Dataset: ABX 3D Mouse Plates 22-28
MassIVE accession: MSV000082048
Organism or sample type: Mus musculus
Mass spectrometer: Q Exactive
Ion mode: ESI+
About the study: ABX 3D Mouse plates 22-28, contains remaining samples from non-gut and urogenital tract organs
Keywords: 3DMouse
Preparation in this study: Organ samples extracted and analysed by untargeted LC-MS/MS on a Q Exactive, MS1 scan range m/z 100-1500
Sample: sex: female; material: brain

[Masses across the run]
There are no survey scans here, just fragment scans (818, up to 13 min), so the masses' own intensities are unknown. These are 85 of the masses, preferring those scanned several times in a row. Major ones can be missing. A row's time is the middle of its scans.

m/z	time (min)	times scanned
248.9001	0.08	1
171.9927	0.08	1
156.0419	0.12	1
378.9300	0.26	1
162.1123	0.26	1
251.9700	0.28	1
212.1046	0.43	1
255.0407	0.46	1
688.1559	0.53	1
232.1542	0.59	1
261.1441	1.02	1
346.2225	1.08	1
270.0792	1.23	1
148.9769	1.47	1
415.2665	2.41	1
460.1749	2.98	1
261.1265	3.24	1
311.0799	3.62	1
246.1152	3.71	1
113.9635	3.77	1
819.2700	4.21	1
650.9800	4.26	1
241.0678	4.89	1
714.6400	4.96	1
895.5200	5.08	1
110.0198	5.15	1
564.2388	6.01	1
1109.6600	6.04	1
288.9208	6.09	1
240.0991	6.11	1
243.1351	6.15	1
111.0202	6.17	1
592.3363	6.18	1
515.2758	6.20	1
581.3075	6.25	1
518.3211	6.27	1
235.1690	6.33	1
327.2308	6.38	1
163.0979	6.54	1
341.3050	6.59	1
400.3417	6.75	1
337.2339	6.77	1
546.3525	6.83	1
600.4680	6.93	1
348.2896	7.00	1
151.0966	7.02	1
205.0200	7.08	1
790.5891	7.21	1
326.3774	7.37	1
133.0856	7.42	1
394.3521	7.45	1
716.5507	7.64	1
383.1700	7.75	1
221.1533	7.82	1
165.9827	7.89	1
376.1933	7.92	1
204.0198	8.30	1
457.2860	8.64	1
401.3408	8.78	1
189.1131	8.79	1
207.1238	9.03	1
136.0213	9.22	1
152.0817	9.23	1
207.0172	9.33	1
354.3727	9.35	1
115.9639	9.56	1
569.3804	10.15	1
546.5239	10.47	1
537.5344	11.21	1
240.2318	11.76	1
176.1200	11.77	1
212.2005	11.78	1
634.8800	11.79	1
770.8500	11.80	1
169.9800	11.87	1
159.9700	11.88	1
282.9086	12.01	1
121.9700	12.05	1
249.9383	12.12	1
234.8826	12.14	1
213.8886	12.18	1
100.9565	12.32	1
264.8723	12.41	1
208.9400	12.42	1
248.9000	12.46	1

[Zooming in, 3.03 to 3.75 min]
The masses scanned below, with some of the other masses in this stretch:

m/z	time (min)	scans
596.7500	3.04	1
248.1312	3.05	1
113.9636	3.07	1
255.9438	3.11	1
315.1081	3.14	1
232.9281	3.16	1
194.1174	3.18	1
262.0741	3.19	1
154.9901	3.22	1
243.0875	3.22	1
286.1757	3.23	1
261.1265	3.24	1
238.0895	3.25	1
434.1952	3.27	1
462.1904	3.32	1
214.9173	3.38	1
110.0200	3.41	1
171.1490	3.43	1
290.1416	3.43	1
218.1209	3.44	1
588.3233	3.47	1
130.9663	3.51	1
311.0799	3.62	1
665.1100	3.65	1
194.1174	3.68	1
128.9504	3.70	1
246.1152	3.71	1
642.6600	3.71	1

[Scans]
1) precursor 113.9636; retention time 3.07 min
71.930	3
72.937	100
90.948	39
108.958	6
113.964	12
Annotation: Probably not a sample metabolite as such: iron adduct ion, FeC2H4NO+. Estimated probability 0.97.

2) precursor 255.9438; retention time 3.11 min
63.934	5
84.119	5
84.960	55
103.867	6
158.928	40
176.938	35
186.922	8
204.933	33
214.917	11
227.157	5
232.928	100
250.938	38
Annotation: Reads as inorganic or metal-containing ion. Estimated probability 0.80.

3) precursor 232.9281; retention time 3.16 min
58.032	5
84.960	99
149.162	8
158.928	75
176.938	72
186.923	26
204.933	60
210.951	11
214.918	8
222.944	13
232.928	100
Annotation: Reads as inorganic or metal-containing ion. Estimated probability 0.80.

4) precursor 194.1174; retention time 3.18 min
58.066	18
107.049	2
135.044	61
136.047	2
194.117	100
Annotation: [M]+ of C11H16NO2; best candidate, uncertain: (4-carboxyphenyl)methyl-trimethylazanium, C[N+](C)(C)Cc1ccc(C(=O)O)cc1. Estimated probability 0.58.
Fragment ions: m/z 194.117 precursor; m/z 135.044 C8H7O2+ loss of C3H9N; m/z 58.066 C3H8N+
Ranked candidates for C11H16NO2 [M]+: (4-carboxyphenyl)methyl-trimethylazanium, C[N+](C)(C)Cc1ccc(C(=O)O)cc1: 0.58; (3-carboxyphenyl)methyl-trimethylazanium, C[N+](C)(C)Cc1cccc(C(=O)O)c1: 0.06; not listed: 0.36

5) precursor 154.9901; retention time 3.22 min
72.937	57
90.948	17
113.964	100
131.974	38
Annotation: Reads as inorganic or metal-containing ion. Estimated probability 0.80.

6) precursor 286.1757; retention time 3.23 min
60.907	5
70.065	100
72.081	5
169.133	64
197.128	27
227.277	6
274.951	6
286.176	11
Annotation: [M+H]+ of C13H23N3O4; a weak lead is Pro-Val-Ala, CC(NC(=O)C(NC(=O)C1CCCN1)C(C)C)C(=O)O or something close to it. Estimated probability 0.68. Likely class: Carboxylic acids and derivatives.
Fragment ions: m/z 286.176 precursor; m/z 197.128 C10H17N2O2+ loss of C3H7NO2; m/z 169.133 C9H17N2O+; m/z 72.081 C4H10N+; m/z 70.065 C4H8N+

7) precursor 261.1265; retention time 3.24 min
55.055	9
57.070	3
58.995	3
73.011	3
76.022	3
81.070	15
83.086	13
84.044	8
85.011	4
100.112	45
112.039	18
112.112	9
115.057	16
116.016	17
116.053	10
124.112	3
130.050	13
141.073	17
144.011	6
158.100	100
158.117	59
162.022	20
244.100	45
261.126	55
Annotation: [M+H]+ of C11H20N2O3S; a weak lead is 2-[(2-pentyl-1,3-thiazolidine-4-carbonyl)amino]acetic acid, CCCCCC1NC(C(=O)NCC(=O)O)CS1 or something close to it. Estimated probability 0.66. Likely class: Carboxylic acids and derivatives.
Fragment ions: m/z 261.126 precursor; m/z 244.100 C11H18NO3S+ loss of NH3; m/z 162.022 C5H8NO3S+ loss of C6H13N; m/z 158.117 C8H16NO2+; m/z 158.100 C8H16NS+; m/z 144.011 C5H6NO2S+; m/z 141.073 C8H13S+; m/z 130.050 C5H8NO3+; m/z 116.053 C5H10NS+; m/z 116.016 C4H6NOS+; m/z 115.057 C6H11S+; m/z 112.112 C7H14N+; m/z 112.039 C5H6NO2+; m/z 100.112 C6H14N+; m/z 85.011 C4H5S+; m/z 84.044 C4H6NO+; m/z 83.086 C6H11+; m/z 81.070 C6H9+; m/z 55.055 C4H7+

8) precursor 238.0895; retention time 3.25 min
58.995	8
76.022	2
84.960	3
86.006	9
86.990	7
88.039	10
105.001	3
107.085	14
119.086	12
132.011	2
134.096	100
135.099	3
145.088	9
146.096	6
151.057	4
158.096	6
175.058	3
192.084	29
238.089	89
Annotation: [M+H]+ of C12H15NO2S; a weak lead is 2-(3,4-dimethylphenyl)-1,3-thiazolidine-4-carboxylic acid, Cc1ccc(C2NC(C(=O)O)CS2)cc1C or something close to it. Estimated probability 0.51. Likely class: Carboxylic acids and derivatives.
Fragment ions: m/z 238.089 precursor; m/z 192.084 C11H14NS+ loss of CH2O2; m/z 158.096 C11H12N+ loss of CH4O2S; m/z 146.096 C10H12N+ loss of C2H4O2S; m/z 134.096 C9H12N+; m/z 119.086 C9H11+; m/z 107.085 C8H11+; m/z 88.039 C3H6NO2+; m/z 86.990 C3H3OS+; m/z 86.006 C3H4NS+; m/z 58.995 C2H3S+

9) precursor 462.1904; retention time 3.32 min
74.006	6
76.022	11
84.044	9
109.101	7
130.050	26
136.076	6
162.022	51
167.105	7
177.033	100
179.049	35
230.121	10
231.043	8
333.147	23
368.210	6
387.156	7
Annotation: C19H32N3O8S+; most likely C19H31N3O8S as [M+H]+. No structure assigned. Estimated probability 0.87. Likely class: Carboxylic acids and derivatives.
Fragment ions: m/z 333.147 C14H25N2O5S+; m/z 230.121 C11H20NO2S+; m/z 162.022 C5H8NO3S+; m/z 136.076 C8H10NO+; m/z 130.050 C5H8NO3+; m/z 109.101 C8H13+; m/z 84.044 C4H6NO+; m/z 76.022 C2H6NS+; m/z 74.006 C2H4NS+

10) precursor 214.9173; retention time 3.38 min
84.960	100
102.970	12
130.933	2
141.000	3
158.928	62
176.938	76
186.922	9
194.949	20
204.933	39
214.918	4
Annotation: Reads as inorganic or metal-containing ion. Estimated probability 0.80.

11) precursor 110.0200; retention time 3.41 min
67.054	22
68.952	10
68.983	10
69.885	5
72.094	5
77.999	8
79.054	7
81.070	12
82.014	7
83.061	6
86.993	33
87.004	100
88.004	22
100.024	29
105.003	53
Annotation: Reads as inorganic or metal-containing ion. Estimated probability 0.65.

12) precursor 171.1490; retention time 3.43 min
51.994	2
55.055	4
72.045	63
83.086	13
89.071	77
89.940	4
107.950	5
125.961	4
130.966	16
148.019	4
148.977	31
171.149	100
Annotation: [M+H]+ of C9H18N2O; best candidate, uncertain: 3-Cyclohexyl-1,1-dimethylurea, CN(C)C(=O)NC1CCCCC1. Estimated probability 0.59.
Fragment ions: m/z 171.149 precursor; m/z 89.071 C3H9N2O+ loss of C6H10; m/z 83.086 C6H11+ loss of C3H8N2O; m/z 72.045 C3H6NO+ loss of C6H13N; m/z 55.055 C4H7+
Ranked candidates for C9H18N2O [M+H]+: 3-Cyclohexyl-1,1-dimethylurea, CN(C)C(=O)NC1CCCCC1: 0.59; not listed: 0.41

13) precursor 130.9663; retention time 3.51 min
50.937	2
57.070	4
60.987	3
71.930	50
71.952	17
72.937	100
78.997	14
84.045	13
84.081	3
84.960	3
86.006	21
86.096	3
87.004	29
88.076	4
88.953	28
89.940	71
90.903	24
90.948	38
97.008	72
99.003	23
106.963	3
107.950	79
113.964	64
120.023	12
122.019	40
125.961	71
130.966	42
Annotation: Probably not a sample metabolite as such: iron adduct ion, FeC2H5NO2+. Estimated probability 0.97.

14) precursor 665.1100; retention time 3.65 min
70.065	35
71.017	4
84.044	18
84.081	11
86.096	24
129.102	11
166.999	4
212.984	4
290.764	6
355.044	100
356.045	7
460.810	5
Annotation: Low-mass fragments fit 129.102 C6H13N2O+, 86.096 C5H12N+, 84.081 C5H10N+, 84.044 C4H6NO+, 70.065 C4H8N+. Often a marker: 86.096 (leucine or isoleucine immonium), 84.044 (glutamate or glutamine fragment), 70.065 (proline immonium); isomers are possible. No formula scored well. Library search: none.

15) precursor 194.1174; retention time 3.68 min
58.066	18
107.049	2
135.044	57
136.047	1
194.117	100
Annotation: [M]+ of C11H16NO2; best candidate, uncertain: (4-carboxyphenyl)methyl-trimethylazanium, C[N+](C)(C)Cc1ccc(C(=O)O)cc1. Estimated probability 0.58.
Fragment ions: m/z 194.117 precursor; m/z 135.044 C8H7O2+ loss of C3H9N; m/z 58.066 C3H8N+
Ranked candidates for C11H16NO2 [M]+: (4-carboxyphenyl)methyl-trimethylazanium, C[N+](C)(C)Cc1ccc(C(=O)O)cc1: 0.58; (3-carboxyphenyl)methyl-trimethylazanium, C[N+](C)(C)Cc1cccc(C(=O)O)c1: 0.06; not listed: 0.36

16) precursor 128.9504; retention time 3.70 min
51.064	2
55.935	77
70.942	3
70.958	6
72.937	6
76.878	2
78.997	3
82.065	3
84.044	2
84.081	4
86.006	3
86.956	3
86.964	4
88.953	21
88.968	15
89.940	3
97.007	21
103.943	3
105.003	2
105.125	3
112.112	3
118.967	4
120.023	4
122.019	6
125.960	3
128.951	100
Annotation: Reads as inorganic or metal-containing ion. Estimated probability 0.80.

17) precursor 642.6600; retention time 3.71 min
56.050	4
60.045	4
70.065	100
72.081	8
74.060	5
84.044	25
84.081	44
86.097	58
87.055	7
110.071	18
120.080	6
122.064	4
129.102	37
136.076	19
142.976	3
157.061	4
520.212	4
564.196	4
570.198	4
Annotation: Low-mass fragments fit 136.076 C8H10NO+, 129.102 C6H13N2O+, 120.080 C8H10N+, 110.071 C5H8N3+, 87.055 C3H7N2O+, 86.097 C5H12N+, 84.081 C5H10N+, 84.044 C4H6NO+, 74.060 C3H8NO+, 72.081 C4H10N+, 70.065 C4H8N+. Often a marker: 136.076 (tyrosine immonium), 110.071 (histidine immonium), 86.097 (leucine or isoleucine immonium); isomers are possible. No formula scored well. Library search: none.

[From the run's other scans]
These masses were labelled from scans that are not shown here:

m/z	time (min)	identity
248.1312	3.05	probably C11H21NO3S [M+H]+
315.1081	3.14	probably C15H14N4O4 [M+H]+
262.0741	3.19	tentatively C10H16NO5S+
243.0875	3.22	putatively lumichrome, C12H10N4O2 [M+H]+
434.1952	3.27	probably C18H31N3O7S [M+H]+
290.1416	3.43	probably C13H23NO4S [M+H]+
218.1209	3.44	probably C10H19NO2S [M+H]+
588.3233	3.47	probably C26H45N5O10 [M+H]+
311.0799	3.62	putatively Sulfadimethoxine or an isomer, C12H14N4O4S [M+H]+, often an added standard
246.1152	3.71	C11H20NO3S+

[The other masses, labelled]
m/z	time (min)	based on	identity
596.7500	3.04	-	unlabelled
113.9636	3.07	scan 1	probably an iron adduct ion
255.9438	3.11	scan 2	probably an inorganic or metal-containing ion
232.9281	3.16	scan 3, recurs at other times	probably an inorganic or metal-containing ion (perhaps background, or a peak's tail)
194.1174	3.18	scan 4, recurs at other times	tentatively (4-carboxyphenyl)methyl-trimethylazanium, C11H16NO2 [M]+, usually a lab contaminant (perhaps background, or a peak's tail)
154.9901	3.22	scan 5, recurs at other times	probably an inorganic or metal-containing ion (perhaps background, or a peak's tail)
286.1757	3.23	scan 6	tentatively Pro-Val-Ala or an isomer, C13H23N3O4 [M+H]+
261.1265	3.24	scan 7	tentatively 2-[(2-pentyl-1,3-thiazolidine-4-carbonyl)amino]acetic acid or an isomer, C11H20N2O3S [M+H]+
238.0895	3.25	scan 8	tentatively 2-(3,4-dimethylphenyl)-1,3-thiazolidine-4-carboxylic acid or an isomer, C12H15NO2S [M+H]+
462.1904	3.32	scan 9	probably C19H31N3O8S [M+H]+
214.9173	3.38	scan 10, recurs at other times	probably an inorganic or metal-containing ion (perhaps background, or a peak's tail)
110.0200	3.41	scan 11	probably an inorganic or metal-containing ion
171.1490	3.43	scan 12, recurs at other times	tentatively 3-Cyclohexyl-1,1-dimethylurea, C9H18N2O [M+H]+ (perhaps background, or a peak's tail)
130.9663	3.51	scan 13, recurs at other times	probably an iron adduct ion (perhaps background, or a peak's tail)
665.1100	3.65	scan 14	unlabelled
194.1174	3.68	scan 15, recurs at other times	tentatively (4-carboxyphenyl)methyl-trimethylazanium, C11H16NO2 [M]+, usually a lab contaminant (perhaps background, or a peak's tail)
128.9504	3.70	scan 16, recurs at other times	probably an inorganic or metal-containing ion (perhaps background, or a peak's tail)
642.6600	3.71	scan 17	unlabelled